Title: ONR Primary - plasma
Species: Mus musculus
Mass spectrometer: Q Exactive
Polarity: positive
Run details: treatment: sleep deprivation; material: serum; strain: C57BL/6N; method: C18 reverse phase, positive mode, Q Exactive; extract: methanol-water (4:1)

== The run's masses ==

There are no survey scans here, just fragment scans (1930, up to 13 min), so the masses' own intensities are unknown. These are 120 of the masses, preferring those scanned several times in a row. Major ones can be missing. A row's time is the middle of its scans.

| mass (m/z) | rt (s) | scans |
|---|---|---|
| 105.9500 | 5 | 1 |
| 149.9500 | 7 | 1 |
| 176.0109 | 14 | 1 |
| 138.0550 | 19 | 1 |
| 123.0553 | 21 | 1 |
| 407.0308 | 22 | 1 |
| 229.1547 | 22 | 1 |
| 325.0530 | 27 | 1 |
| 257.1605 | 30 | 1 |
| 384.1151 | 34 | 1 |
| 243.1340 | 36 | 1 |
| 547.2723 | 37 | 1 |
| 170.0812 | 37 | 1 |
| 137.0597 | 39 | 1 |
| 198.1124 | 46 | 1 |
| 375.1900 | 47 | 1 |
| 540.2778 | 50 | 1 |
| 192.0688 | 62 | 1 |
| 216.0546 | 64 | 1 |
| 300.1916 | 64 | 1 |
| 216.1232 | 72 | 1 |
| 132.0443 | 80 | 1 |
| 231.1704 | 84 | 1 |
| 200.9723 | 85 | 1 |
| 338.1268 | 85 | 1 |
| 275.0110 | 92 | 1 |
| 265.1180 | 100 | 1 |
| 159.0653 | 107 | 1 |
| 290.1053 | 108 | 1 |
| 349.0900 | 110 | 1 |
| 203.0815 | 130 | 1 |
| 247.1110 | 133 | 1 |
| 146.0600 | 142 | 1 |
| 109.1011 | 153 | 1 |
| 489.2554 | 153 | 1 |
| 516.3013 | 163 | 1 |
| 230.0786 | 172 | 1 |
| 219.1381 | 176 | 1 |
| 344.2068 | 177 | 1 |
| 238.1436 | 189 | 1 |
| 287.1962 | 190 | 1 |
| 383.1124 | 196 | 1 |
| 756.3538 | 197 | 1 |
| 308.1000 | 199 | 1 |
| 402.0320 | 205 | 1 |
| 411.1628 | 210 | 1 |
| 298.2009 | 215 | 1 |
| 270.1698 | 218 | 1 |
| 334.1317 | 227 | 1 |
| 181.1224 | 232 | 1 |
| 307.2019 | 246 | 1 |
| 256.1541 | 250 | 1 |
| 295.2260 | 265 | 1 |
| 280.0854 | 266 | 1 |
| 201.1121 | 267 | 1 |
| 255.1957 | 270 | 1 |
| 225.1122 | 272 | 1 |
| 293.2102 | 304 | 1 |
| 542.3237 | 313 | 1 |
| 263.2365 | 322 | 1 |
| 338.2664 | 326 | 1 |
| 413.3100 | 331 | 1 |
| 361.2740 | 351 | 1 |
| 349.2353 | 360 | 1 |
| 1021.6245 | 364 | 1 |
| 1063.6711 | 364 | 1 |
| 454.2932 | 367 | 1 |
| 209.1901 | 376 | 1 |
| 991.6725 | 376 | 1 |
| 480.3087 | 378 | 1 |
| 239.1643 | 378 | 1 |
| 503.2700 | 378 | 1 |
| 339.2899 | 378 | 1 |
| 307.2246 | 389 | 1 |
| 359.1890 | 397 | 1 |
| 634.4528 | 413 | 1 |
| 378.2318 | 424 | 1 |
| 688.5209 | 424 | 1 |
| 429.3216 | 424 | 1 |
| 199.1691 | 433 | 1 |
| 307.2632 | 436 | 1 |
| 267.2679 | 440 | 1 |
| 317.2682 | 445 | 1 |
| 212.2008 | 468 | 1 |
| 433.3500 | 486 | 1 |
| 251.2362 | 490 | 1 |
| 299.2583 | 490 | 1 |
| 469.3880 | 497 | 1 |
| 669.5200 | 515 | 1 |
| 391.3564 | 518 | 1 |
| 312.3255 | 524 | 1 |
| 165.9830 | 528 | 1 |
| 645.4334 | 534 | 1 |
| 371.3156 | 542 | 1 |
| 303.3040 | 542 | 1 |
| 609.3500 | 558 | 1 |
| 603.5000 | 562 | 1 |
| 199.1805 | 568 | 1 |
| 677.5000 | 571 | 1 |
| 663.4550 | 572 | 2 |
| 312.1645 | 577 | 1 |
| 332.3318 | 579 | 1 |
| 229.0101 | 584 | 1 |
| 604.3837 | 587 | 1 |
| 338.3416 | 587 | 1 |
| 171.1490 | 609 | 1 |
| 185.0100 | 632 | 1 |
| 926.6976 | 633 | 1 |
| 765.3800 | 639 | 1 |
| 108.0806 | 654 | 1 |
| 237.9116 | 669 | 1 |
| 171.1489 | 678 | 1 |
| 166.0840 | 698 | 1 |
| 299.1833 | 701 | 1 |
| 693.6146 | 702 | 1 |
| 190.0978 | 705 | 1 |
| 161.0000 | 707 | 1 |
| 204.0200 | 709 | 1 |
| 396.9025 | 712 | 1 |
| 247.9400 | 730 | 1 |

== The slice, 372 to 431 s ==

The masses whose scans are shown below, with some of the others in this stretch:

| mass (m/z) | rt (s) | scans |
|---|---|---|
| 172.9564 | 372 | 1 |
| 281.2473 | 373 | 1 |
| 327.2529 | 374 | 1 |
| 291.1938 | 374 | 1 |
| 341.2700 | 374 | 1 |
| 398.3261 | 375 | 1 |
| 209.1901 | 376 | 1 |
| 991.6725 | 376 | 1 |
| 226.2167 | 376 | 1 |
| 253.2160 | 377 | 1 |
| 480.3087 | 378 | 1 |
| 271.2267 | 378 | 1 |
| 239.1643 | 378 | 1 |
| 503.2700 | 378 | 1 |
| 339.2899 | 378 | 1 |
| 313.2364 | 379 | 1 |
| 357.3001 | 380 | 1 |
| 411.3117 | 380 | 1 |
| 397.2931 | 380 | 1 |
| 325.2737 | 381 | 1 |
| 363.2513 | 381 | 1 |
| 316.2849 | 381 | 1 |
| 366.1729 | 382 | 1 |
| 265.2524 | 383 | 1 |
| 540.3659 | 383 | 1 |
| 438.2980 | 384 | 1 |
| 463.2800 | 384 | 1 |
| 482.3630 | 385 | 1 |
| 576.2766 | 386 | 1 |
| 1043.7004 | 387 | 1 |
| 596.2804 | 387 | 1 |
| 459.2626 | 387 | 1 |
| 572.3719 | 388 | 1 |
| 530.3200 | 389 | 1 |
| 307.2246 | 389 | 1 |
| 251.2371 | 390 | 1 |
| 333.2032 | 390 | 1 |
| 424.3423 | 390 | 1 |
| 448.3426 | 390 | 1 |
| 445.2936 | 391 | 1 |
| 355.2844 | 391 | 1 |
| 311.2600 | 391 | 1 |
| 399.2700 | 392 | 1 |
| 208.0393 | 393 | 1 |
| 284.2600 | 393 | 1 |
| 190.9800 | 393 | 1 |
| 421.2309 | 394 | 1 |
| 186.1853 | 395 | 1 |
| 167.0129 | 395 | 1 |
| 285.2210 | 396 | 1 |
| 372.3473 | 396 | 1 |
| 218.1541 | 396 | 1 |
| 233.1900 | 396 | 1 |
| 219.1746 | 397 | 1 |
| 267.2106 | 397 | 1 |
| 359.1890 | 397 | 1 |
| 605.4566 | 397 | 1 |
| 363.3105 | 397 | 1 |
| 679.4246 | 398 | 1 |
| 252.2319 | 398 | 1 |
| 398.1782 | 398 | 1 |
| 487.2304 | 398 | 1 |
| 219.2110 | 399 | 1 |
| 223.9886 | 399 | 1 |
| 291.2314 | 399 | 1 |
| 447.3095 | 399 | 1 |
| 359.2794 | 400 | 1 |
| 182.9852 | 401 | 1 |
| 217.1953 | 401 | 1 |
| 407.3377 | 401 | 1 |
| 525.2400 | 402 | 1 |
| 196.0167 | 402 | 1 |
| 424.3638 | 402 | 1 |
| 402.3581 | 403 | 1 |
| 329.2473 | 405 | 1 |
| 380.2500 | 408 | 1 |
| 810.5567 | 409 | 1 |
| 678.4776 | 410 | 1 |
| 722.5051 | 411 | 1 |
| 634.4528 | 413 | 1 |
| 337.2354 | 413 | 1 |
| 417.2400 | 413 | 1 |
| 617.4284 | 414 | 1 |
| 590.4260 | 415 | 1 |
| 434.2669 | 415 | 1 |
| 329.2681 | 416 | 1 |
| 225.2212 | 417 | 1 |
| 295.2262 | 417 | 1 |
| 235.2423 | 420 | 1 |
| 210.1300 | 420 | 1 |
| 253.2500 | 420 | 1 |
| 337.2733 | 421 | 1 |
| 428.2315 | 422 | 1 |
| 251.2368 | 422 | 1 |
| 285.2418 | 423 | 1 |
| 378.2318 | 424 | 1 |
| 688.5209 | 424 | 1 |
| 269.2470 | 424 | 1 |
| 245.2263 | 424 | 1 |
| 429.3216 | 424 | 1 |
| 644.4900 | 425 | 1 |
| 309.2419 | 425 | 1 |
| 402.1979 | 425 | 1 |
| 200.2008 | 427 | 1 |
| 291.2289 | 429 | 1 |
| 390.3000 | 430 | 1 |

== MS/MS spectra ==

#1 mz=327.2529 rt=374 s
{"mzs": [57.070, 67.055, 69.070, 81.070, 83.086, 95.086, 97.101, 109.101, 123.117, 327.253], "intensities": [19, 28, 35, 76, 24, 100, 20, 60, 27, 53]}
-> Composition C19H35O4+; not identified further. Confidence 1.00.
Peak assignments: 57.070: C4H9+ | 67.055: C5H7+ | 69.070: C5H9+ | 81.070: C6H9+ | 83.086: C6H11+ | 95.086: C7H11+ | 97.101: C7H13+ | 109.101: C8H13+ | 123.117: C9H15+ | 327.253: C19H35O4+ (precursor)

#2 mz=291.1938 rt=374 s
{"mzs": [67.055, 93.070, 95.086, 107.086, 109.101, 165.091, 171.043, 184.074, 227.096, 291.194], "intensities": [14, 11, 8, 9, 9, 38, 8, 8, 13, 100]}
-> Composition C18H27O3+; not identified further. Possibly formed in the source. Confidence 0.91.
Peak assignments: 67.055: C5H7+ | 93.070: C7H9+ | 95.086: C7H11+ | 107.086: C8H11+ | 109.101: C8H13+ | 165.091: C10H13O2+ | 291.194: C18H27O3+ (precursor)

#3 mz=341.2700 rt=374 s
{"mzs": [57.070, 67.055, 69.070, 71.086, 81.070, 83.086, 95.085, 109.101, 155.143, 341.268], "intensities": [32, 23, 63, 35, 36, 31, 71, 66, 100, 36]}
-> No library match. Tentative formulas, best first: C20H37O4+ 0.52. If right, neutral C20H36O4, [M+H]+. Assuming C20H37O4+: assigned ions: 155.143 C10H19O+, 109.101 C8H13+, 95.085 C7H11+, 83.086 C6H11+, 81.070 C6H9+, 71.086 C5H11+, 69.070 C5H9+, 67.055 C5H7+, 57.070 C4H9+.

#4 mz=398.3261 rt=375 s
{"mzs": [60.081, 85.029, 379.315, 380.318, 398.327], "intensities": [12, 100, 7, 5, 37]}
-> Fragments are those of a acylcarnitine. Mass fits CAR 16:1, C23H43NO4, as [M+H]+. The chain is known only by its carbons and double bonds.
Peak assignments: 60.081: C3H10N+ | 85.029: C4H5O2+ | 380.318: C23H42NO3+ (H2O lost) | 398.327: C23H44NO4+ (precursor)

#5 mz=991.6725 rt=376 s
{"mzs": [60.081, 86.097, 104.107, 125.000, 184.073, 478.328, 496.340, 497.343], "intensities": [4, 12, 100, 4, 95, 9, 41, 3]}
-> Composition C48H101N2O14P2+; not identified further. Confidence 0.98.
Peak assignments: 86.097: C5H12N+ | 104.107: C5H14NO+ | 184.073: C5H15NO4P+ | 478.328: C24H49NO6P+ | 496.340: C24H51NO7P+

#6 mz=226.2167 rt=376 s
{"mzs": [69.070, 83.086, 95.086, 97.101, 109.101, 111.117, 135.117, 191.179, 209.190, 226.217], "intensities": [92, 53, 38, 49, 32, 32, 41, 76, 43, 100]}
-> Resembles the [M+H]+ spectrum of FA 18:1 amide (m/z 282.2791); the precursor differs by -C4H8. Formula C14H27NO, [M+H]+. Probably C4H8 fewer (shorter chain); the site is not known.
Peak assignments: 69.070: C5H9+ | 83.086: C6H11+ | 95.086: C7H11+ | 97.101: C7H13+ | 109.101: C8H13+ | 111.117: C8H15+ | 191.179: C14H23+ (H2O + NH3 lost) | 209.190: C14H25O+ (NH3 lost) | 226.217: C14H28NO+ (precursor)

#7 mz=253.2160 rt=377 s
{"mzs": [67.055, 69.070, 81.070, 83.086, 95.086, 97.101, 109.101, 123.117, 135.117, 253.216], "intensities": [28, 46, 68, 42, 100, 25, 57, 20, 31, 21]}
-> Composition C16H29O2+; not identified further. Confidence 1.00. Likely class: Fatty Acyls.
Peak assignments: 67.055: C5H7+ | 69.070: C5H9+ | 81.070: C6H9+ | 83.086: C6H11+ | 95.086: C7H11+ | 97.101: C7H13+ | 109.101: C8H13+ | 123.117: C9H15+ | 135.117: C10H15+ | 253.216: C16H29O2+ (precursor)

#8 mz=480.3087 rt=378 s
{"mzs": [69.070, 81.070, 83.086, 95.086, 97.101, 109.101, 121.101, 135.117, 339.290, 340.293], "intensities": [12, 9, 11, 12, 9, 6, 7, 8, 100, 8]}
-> Lipid: LPE 18:1 (C23H46NO7P, [M+H]+).
Peak assignments: 69.070: C5H9+ | 81.070: C6H9+ | 83.086: C6H11+ | 95.086: C7H11+ | 97.101: C7H13+ | 109.101: C8H13+ | 121.101: C9H13+ | 135.117: C10H15+ | 339.290: C21H39O3+

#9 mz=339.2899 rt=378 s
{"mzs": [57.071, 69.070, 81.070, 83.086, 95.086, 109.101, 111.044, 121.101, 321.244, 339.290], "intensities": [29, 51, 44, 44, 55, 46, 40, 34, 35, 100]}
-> Composition C21H39O3+; not identified further. Confidence 1.00.
Peak assignments: 57.071: C4H9+ | 69.070: C5H9+ | 81.070: C6H9+ | 83.086: C6H11+ | 95.086: C7H11+ | 109.101: C8H13+ | 111.044: C6H7O2+ | 121.101: C9H13+ | 339.290: C21H39O3+ (precursor)

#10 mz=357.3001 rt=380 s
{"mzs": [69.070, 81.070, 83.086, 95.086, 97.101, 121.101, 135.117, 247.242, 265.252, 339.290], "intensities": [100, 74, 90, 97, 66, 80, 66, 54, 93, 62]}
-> [M+H]+ of MG 18:1, C21H40O4. Confidence 0.97.
Peak assignments: 69.070: C5H9+ | 81.070: C6H9+ | 83.086: C6H11+ | 95.086: C7H11+ | 97.101: C7H13+ | 121.101: C9H13+ | 135.117: C10H15+ | 247.242: C18H31+ | 265.252: C18H33O+ (C3H8O3 lost) | 339.290: C21H39O3+ (H2O lost)

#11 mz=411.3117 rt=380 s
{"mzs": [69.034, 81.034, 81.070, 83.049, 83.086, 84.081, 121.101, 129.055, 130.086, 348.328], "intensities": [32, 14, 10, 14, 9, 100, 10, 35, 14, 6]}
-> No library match. No formula scored well. Low-mass fragments fit 130.086 C6H12NO2+, 129.055 C6H9O3+, 121.101 C9H13+, 84.081 C5H10N+, 83.086 C6H11+, 83.049 C5H7O+, 81.070 C6H9+, 81.034 C5H5O+, 69.034 C4H5O+.

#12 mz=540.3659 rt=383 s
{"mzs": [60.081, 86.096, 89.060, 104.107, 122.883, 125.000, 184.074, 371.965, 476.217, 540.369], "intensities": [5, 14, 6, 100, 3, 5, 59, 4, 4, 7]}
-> Ion C26H55NO8P+, likely [M+H]+ of C26H54NO8P; structure open. Confidence 0.94.
Peak assignments: 60.081: C3H10N+ | 86.096: C5H12N+ | 89.060: C4H9O2+ | 104.107: C5H14NO+ | 125.000: C2H6O4P+ | 184.074: C5H15NO4P+ | 540.369: C26H55NO8P+ (precursor)

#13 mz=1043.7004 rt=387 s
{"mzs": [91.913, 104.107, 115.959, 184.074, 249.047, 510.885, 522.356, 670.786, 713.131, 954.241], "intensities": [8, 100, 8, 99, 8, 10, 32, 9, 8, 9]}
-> Probably LPC 18:1, C26H52NO7P, as [2M+H]+. Another ion of the same compound would help confirm this. Confidence 0.90.
Peak assignments: 104.107: C5H14NO+ | 184.074: C5H15NO4P+

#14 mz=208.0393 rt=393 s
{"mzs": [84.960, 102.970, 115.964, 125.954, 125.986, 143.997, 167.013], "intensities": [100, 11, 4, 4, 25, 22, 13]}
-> Probably not a sample metabolite as such: calcium adduct ion, CaC7H10N3O2+. Confidence 0.80.

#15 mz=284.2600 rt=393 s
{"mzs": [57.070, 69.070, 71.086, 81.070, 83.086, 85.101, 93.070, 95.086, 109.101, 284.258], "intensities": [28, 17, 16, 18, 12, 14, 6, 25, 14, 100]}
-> Best ion formula, uncertain: C17H34NO2+. Confidence 0.79.
Peak assignments: 57.070: C4H9+ | 69.070: C5H9+ | 71.086: C5H11+ | 81.070: C6H9+ | 83.086: C6H11+ | 85.101: C6H13+ | 93.070: C7H9+ | 95.086: C7H11+ | 109.101: C8H13+ | 284.258: C17H34NO2+ (precursor)

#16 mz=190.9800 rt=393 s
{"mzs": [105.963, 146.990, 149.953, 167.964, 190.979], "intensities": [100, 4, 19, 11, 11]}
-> Likely inorganic or metal-containing ion. Confidence 0.80.

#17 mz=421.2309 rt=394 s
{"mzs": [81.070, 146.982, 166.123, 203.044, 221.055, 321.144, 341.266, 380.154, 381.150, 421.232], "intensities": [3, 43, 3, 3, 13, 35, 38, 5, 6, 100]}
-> Likely Tri(butoxyethyl)phosphate, CCCCOCCOP(=O)(OCCOCCCC)OCCOCCCC (C18H39O7P, [M+Na]+). Confidence 0.86.
Peak assignments: 81.070: C6H9+ | 146.982: C2H5NaO4P+ | 203.044: C6H13NaO4P+ | 221.055: C6H15NaO5P+ | 321.144: C12H27NaO6P+ | 341.266: C18H38NaO4+ (HPO3 lost) | 421.232: C18H39NaO7P+ (precursor)
Candidates for C18H39O7P [M+Na]+, with the chance of each: Tri(butoxyethyl)phosphate, CCCCOCCOP(=O)(OCCOCCCC)OCCOCCCC 0.86 | other 0.14

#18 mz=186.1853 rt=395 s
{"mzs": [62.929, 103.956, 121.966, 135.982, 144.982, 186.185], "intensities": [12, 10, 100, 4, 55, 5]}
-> Best ion formula, uncertain: C11H24NO+. The call may need more than this one scan. Some main peaks are unassigned, so the spectrum may be mixed.

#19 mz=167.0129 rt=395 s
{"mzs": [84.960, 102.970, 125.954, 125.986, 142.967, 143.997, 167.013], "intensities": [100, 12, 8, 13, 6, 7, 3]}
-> Likely inorganic or metal-containing ion. Confidence 0.80.

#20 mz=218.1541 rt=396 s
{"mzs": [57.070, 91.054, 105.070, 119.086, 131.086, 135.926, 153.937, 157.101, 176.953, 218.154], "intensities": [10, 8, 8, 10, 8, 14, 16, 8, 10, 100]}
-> Best ion formula, uncertain: C14H20NO+. Confidence 0.53.
Peak assignments: 57.070: C4H9+ | 91.054: C7H7+ | 105.070: C8H9+ | 119.086: C9H11+ (C5H9NO lost) | 131.086: C10H11+ (C4H9NO lost) | 157.101: C12H13+ (C2H7NO lost) | 218.154: C14H20NO+ (precursor)

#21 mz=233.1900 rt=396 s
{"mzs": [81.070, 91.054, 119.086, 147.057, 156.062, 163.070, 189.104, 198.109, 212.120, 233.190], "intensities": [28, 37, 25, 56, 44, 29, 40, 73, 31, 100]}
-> Best ion formula, uncertain: C16H25O+. Some main peaks are unassigned, so the spectrum may be mixed.

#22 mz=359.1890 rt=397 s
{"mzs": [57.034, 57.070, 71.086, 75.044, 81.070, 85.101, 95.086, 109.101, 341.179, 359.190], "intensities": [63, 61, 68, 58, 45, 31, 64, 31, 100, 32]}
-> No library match. No formula scored well. Neutral losses: H2O to 341.179. Low-mass fragments fit 109.101 C8H13+, 95.086 C7H11+, 85.101 C6H13+, 81.070 C6H9+, 75.044 C3H7O2+, 71.086 C5H11+, 57.070 C4H9+, 57.034 C3H5O+.

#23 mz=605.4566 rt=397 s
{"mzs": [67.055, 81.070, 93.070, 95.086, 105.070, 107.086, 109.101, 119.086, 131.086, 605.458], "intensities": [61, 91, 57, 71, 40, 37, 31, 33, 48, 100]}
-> Best ion formula, uncertain: C40H61O4+.
Peak assignments: 67.055: C5H7+ | 81.070: C6H9+ | 93.070: C7H9+ | 95.086: C7H11+ | 105.070: C8H9+ | 107.086: C8H11+ | 109.101: C8H13+ | 119.086: C9H11+ | 131.086: C10H11+ | 605.458: C40H61O4+ (precursor)

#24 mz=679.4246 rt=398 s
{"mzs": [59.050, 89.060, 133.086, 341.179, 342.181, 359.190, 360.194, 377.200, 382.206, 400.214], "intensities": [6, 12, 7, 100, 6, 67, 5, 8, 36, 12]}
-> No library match. No formula scored well. Low-mass fragments fit 133.086 C6H13O3+, 89.060 C4H9O2+, 59.050 C3H7O+.

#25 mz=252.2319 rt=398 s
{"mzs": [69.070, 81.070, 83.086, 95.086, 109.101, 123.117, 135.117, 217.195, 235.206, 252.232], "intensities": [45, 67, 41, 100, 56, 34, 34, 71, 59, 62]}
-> Tentatively the lipid FA 16:2 amide (C16H29NO, [M+H]+). Confidence 0.55.
Peak assignments: 69.070: C5H9+ | 81.070: C6H9+ | 83.086: C6H11+ | 95.086: C7H11+ | 109.101: C8H13+ | 123.117: C9H15+ | 135.117: C10H15+ | 217.195: C16H25+ (H2O + NH3 lost) | 235.206: C16H27O+ (NH3 lost) | 252.232: C16H30NO+ (precursor)

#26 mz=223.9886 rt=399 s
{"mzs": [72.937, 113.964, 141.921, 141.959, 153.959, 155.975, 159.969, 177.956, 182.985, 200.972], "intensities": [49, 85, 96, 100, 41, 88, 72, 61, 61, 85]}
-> Likely inorganic or metal-containing ion. Confidence 0.80.

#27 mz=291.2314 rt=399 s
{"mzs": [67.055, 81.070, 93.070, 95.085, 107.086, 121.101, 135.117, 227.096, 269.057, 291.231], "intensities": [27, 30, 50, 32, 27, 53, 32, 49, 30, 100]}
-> Composition C19H31O2+; not identified further. This scan alone may not settle the call. Confidence 0.94.
Peak assignments: 67.055: C5H7+ | 81.070: C6H9+ | 93.070: C7H9+ | 95.085: C7H11+ | 107.086: C8H11+ | 121.101: C9H13+ | 135.117: C10H15+ | 291.231: C19H31O2+ (precursor)

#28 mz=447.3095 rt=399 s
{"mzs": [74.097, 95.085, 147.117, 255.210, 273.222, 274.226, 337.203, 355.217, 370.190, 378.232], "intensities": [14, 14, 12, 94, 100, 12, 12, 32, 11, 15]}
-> Tentatively CC1COC2(OC3CC4C5CCC6CC(O)CCC6(C)C5CCC4(C)C3C2C)C(O)C1=O or a related isomer (C27H42O5, [M+H]+). Confidence 0.50.
Peak assignments: 95.085: C7H11+ | 147.117: C11H15+ | 255.210: C19H27+ | 273.222: C19H29O+ | 337.203: C19H29O5+
Candidates for C27H42O5 [M+H]+, with the chance of each: CC1COC2(OC3CC4C5CCC6CC(O)CCC6(C)C5CCC4(C)C3C2C)C(O)C1=O 0.26 | CC1C2C(CC3C4CCC5CC(O)CCC5(C)C4CCC32C)OC12CCC(C(=O)O)CO2 (in silico) 0.05 | other 0.69

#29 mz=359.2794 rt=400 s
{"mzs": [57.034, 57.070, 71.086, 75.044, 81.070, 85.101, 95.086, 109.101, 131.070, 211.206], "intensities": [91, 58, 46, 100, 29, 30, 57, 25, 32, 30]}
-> Composition C20H39O5+; not identified further. Confidence 0.98.
Peak assignments: 57.034: C3H5O+ | 57.070: C4H9+ | 71.086: C5H11+ | 75.044: C3H7O2+ | 81.070: C6H9+ | 85.101: C6H13+ | 95.086: C7H11+ | 109.101: C8H13+ | 131.070: C6H11O3+ | 211.206: C14H27O+
Candidates, with the chance of each: [3-(2,3-dihydroxypropoxy)-2-hydroxypropyl] tetradecanoate, CCCCCCCCCCCCCC(=O)OCC(O)COCC(O)CO as [M+H-H2O]+ 0.27 | CCCCCCCCCCCCCC(=O)OC(CO)COCC(O)CO as [M+H-H2O]+ 0.06 | 2,3-dihydroxypropyl 2-tetradecyloxirane-2-carboxylate, CCCCCCCCCCCCCCC1(C(=O)OCC(O)CO)CO1 as [M+H]+ 0.04 | other 0.63

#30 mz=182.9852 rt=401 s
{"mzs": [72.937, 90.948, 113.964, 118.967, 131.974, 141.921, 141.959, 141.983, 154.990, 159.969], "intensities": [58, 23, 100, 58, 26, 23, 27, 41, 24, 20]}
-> Likely inorganic or metal-containing ion. Confidence 0.80.

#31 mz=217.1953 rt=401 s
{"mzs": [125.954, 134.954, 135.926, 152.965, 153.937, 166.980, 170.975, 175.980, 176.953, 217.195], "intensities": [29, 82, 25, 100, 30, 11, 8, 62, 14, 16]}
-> Best ion formula, uncertain: C16H25+. This scan alone may not settle the call. Some main peaks are unassigned, so the spectrum may be mixed.

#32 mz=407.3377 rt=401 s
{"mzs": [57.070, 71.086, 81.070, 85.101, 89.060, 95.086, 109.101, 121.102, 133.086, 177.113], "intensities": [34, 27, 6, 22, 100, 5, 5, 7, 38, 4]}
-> Ion C22H47O6+, likely [M+H]+ of C22H46O6; structure open. Confidence 0.95.
Peak assignments: 57.070: C4H9+ | 71.086: C5H11+ | 81.070: C6H9+ | 85.101: C6H13+ | 95.086: C7H11+ | 109.101: C8H13+ | 121.102: C9H13+

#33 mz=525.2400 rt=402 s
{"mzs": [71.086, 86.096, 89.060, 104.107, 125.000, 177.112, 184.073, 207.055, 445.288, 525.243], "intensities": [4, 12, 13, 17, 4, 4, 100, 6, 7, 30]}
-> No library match. No formula scored well. Low-mass fragments fit 104.107 C5H14NO+, 89.060 C4H9O2+, 86.096 C5H12N+.

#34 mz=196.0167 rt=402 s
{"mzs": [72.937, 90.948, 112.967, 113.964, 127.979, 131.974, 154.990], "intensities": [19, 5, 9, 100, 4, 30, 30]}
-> Likely inorganic or metal-containing ion. Confidence 0.80.

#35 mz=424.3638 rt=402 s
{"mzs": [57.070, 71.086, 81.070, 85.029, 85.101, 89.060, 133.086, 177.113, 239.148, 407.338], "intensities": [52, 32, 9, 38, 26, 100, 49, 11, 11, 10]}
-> Appears at about the same time as scan 32, and the two masses fit one molecule, C22H46O6, as [M+H]+ there and [M+NH4]+ here. Tentatively Laureth-5, CCCCCCCCCCCCOCCOCCOCCOCCOCCO or a related isomer (C22H46O6, [M+NH4]+). Confidence 0.66.
Peak assignments: 57.070: C4H9+ | 71.086: C5H11+ | 81.070: C6H9+ | 85.029: C4H5O2+ | 85.101: C6H13+ | 239.148: C10H23O6+ | 407.338: C22H47O6+ (NH3 lost)

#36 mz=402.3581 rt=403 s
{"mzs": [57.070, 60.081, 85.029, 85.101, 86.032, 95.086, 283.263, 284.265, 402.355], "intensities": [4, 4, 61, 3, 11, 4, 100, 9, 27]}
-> Best ion formula, uncertain: C23H48NO4+. Confidence 0.63.
Peak assignments: 57.070: C4H9+ | 60.081: C3H10N+ | 85.029: C4H5O2+ | 283.263: C18H35O2+ | 402.355: C23H48NO4+ (precursor)

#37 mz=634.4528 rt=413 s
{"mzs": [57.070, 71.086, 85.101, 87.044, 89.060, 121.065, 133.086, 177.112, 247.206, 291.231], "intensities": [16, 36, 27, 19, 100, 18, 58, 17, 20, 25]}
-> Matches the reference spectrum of Nonoxynol-9. Formula C33H60O10, ion [M+NH4]+, structure CCCCCCCCCc1ccc(OCCOCCOCCOCCOCCOCCOCCOCCOCCO)cc1.
Peak assignments: 57.070: C4H9+ (*CCCC) | 71.086: C5H11+ (*CCCCC) | 85.101: C6H13+ (*CCCCCC) | 87.044: C4H7O2+ | 89.060: C4H9O2+ (*CCOCCO) | 121.065: C8H9O+ | 133.086: C6H13O3+ (*CCOCCOCCO) | 177.112: C8H17O4+ (*CCOCCOCCOCCO) | 247.206: C17H27O+ (*CCOc1ccc(CCCCCCCCC)cc1) | 291.231: C19H31O2+ (*CCOCCOc1ccc(CCCCCCCCC)cc1)

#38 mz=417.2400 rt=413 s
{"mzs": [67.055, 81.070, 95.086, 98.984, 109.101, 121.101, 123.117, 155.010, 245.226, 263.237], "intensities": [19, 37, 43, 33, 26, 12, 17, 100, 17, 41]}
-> Best ion formula, uncertain: C21H38O6P+. Confidence 0.64.
Peak assignments: 67.055: C5H7+ | 81.070: C6H9+ | 95.086: C7H11+ | 98.984: H4O4P+ | 109.101: C8H13+ | 121.101: C9H13+ | 123.117: C9H15+ | 155.010: C3H8O5P+ | 245.226: C18H29+ | 263.237: C18H31O+
Candidates for C21H37O6P [M+H]+, with the chance of each: CPA(18:2(9Z,12Z)/0:0), CCCCCC=CCC=CCCCCCCCC(=O)OCC1COP(=O)(O)O1 0.43 | other 0.57

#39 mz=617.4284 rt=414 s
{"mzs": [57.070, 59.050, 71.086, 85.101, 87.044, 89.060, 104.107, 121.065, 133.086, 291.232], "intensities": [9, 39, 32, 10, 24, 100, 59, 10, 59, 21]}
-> Appears at about the same time as scan 37, and the two masses fit one molecule, C33H60O10, as [M+NH4]+ there and [M+H]+ here. So this ion is probably C33H61O10+.
Peak assignments: 57.070: C4H9+ | 59.050: C3H7O+ | 71.086: C5H11+ | 85.101: C6H13+ | 87.044: C4H7O2+ | 89.060: C4H9O2+ | 121.065: C8H9O+ | 133.086: C6H13O3+ | 291.232: C19H31O2+

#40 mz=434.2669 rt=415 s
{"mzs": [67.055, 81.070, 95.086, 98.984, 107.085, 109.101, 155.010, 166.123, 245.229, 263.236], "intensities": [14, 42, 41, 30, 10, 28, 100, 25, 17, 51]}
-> Best ion formula, uncertain: C21H41NO6P+. Confidence 0.53.
Peak assignments: 67.055: C5H7+ | 81.070: C6H9+ | 95.086: C7H11+ | 98.984: H4O4P+ | 107.085: C8H11+ | 109.101: C8H13+ | 155.010: C3H8O5P+ | 166.123: C10H16NO+ | 263.236: C18H31O+

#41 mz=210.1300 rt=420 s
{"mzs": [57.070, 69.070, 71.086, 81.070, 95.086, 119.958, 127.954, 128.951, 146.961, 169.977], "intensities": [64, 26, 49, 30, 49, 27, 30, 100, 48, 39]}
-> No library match. No formula scored well. Low-mass fragments fit 95.086 C7H11+, 81.070 C6H9+, 71.086 C5H11+, 69.070 C5H9+, 57.070 C4H9+.

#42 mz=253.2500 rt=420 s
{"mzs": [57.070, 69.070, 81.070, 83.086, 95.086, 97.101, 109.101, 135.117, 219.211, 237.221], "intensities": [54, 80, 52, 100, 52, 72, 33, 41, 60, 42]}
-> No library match. No formula scored well.

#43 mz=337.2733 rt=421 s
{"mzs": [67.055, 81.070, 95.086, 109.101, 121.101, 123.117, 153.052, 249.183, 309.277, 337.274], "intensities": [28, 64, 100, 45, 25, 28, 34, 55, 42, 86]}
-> Tentatively the lipid MG 18:2 (C21H38O4, [M+H-H2O]+). Confidence 0.68.
Peak assignments: 67.055: C5H7+ | 81.070: C6H9+ | 95.086: C7H11+ | 109.101: C8H13+ | 121.101: C9H13+ | 123.117: C9H15+ | 337.274: C21H37O3+ (precursor)

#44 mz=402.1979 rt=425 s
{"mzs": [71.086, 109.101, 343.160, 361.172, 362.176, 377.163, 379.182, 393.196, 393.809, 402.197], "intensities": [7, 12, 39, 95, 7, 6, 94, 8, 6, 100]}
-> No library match. No formula scored well. Low-mass fragments fit 109.101 C8H13+, 71.086 C5H11+.

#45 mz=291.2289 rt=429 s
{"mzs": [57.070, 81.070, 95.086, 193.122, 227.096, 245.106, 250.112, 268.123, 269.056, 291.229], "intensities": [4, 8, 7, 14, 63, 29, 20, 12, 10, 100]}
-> Best ion formula, uncertain: C17H32NaO2+. Some main peaks are unassigned, so the spectrum may be mixed.

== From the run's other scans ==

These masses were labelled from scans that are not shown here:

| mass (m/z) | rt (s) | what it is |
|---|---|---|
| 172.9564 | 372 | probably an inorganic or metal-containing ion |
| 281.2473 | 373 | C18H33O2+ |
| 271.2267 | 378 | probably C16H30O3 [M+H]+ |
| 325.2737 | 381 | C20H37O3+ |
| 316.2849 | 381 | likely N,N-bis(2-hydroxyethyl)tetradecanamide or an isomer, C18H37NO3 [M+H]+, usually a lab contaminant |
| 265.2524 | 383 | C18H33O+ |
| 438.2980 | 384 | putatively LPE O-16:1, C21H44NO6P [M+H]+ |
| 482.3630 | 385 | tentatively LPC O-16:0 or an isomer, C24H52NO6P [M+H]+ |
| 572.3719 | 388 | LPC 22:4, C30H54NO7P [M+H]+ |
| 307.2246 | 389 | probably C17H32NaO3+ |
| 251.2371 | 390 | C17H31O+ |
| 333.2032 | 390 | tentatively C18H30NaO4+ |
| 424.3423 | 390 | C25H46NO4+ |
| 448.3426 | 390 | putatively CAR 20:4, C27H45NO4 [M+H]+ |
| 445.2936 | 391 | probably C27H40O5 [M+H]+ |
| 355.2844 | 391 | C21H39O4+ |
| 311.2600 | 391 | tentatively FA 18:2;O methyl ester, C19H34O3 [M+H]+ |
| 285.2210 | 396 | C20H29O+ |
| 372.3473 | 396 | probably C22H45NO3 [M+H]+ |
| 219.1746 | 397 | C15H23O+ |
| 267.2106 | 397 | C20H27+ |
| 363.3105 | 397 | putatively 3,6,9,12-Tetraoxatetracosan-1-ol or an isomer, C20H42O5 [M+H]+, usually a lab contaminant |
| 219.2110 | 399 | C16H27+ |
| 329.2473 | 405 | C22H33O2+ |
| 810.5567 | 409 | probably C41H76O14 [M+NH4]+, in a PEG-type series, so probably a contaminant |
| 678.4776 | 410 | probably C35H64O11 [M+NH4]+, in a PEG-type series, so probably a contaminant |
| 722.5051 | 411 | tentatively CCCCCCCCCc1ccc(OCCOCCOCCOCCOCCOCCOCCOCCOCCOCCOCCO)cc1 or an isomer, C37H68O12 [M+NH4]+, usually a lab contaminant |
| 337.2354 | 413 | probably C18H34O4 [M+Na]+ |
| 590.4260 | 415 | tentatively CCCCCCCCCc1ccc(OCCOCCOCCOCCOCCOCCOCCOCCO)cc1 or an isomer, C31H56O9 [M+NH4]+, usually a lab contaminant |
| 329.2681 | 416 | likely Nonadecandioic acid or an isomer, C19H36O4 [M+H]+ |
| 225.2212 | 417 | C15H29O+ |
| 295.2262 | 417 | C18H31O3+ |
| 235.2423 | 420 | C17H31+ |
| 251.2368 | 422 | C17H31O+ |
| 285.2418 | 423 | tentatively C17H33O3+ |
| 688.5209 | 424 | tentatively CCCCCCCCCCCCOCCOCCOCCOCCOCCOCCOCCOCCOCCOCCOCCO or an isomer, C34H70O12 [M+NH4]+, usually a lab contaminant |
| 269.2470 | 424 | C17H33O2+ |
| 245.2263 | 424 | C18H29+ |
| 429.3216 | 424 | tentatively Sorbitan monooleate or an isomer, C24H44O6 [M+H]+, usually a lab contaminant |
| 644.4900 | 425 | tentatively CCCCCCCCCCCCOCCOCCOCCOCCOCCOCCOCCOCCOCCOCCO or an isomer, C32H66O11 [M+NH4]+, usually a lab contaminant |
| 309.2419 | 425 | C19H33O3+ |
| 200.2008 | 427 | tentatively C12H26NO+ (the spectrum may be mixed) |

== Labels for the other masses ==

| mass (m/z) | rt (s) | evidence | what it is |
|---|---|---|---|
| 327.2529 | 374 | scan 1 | C19H35O4+ |
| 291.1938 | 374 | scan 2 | probably C18H27O3+ |
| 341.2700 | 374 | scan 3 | not assigned |
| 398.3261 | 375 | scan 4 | CAR 16:1, C23H43NO4 [M+H]+ |
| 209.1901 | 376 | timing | probably [M+H-NH3]+ of the molecule that gives 226.2167 (C14H27NO) |
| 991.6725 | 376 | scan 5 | C48H101N2O14P2+ |
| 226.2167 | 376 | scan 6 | probably C14H27NO [M+H]+ |
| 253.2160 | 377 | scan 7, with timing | probably [M+H-H2O]+ of the molecule that gives 271.2267 (C16H30O3) |
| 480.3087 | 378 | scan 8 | LPE 18:1, C23H46NO7P [M+H]+ |
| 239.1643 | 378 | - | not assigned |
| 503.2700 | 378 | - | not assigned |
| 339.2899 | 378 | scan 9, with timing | probably [M+H-H2O]+ of the molecule that gives 357.3001 (MG 18:1) |
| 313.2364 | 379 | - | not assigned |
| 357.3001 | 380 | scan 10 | MG 18:1, C21H40O4 [M+H]+ |
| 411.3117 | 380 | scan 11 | not assigned |
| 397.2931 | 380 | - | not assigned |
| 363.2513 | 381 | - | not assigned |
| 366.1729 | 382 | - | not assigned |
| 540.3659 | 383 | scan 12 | probably C26H54NO8P [M+H]+ |
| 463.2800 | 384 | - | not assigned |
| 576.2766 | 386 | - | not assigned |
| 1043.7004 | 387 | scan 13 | likely LPC 18:1, C26H52NO7P [2M+H]+ |
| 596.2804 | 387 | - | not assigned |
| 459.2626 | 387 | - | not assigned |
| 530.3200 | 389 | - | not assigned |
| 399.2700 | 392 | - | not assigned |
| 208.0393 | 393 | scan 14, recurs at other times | probably a calcium adduct ion (perhaps background, or a peak's tail) |
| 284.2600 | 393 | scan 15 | tentatively C17H34NO2+ |
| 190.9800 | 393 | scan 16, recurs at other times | probably an inorganic or metal-containing ion (perhaps background, or a peak's tail) |
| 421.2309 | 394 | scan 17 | likely Tri(butoxyethyl)phosphate, C18H39O7P [M+Na]+, usually a lab contaminant |
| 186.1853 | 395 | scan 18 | tentatively C11H24NO+ (the spectrum may be mixed) |
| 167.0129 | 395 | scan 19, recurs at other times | probably an inorganic or metal-containing ion (perhaps background, or a peak's tail) |
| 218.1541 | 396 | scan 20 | tentatively C14H20NO+ |
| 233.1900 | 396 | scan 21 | tentatively C16H25O+ (the spectrum may be mixed) |
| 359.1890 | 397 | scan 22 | not assigned |
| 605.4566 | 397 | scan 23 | tentatively C40H61O4+ |
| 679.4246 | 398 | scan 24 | not assigned |
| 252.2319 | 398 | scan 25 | tentatively FA 16:2 amide, C16H29NO [M+H]+ |
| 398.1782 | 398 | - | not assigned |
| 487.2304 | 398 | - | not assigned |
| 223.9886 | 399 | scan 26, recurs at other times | probably an inorganic or metal-containing ion (perhaps background, or a peak's tail) |
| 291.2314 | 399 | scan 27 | probably C19H31O2+ |
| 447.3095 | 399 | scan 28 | tentatively CC1COC2(OC3CC4C5CCC6CC(O)CCC6(C)C5CCC4(C)C3C2C)C(O)C1=O or an isomer, C27H42O5 [M+H]+ |
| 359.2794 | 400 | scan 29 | C20H39O5+ |
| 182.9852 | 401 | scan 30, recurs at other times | probably an inorganic or metal-containing ion (perhaps background, or a peak's tail) |
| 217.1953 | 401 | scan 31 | tentatively C16H25+ (the spectrum may be mixed) |
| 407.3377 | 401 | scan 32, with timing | probably [M+H]+ of the molecule that gives 424.3638 (tentatively Laureth-5 or an isomer), usually a lab contaminant |
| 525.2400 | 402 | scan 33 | not assigned |
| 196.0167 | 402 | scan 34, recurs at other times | probably an inorganic or metal-containing ion (perhaps background, or a peak's tail) |
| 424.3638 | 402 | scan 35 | tentatively Laureth-5 or an isomer, C22H46O6 [M+NH4]+, usually a lab contaminant |
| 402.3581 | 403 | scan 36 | tentatively C23H48NO4+ |
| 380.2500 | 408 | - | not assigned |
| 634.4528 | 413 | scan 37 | putatively Nonoxynol-9, C33H60O10 [M+NH4]+, usually a lab contaminant |
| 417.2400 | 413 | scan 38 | tentatively C21H38O6P+ |
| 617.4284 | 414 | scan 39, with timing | probably [M+H]+ of the molecule that gives 634.4528 (putatively Nonoxynol-9), usually a lab contaminant |
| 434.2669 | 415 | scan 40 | tentatively C21H41NO6P+ |
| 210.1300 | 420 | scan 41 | not assigned |
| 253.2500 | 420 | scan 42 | not assigned |
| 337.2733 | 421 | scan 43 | tentatively MG 18:2, C21H38O4 [M+H-H2O]+ |
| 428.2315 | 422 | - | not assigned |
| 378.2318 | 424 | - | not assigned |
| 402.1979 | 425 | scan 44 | not assigned |
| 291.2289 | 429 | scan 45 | tentatively C17H32NaO2+ (the spectrum may be mixed) |
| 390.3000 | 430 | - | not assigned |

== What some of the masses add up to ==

- At 376 s, 2 masses probably come from one molecule, C14H27NO: 226.2167 [M+H]+ and 209.1901 [M+H-NH3]+.
- At 378 s, 2 masses probably come from one molecule, C16H30O3: 271.2267 [M+H]+ and 253.2160 [M+H-H2O]+.
- At 380 s, 2 masses probably come from one molecule, MG 18:1 (C21H40O4): 357.3001 [M+H]+ and 339.2899 [M+H-H2O]+.
- At 402 s, 2 masses probably come from one molecule, tentatively Laureth-5 or an isomer (C22H46O6), usually a lab contaminant: 424.3638 [M+NH4]+ and 407.3377 [M+H]+.
- At 413 s, 2 masses probably come from one molecule, putatively Nonoxynol-9 (C33H60O10), usually a lab contaminant: 634.4528 [M+NH4]+ and 617.4284 [M+H]+.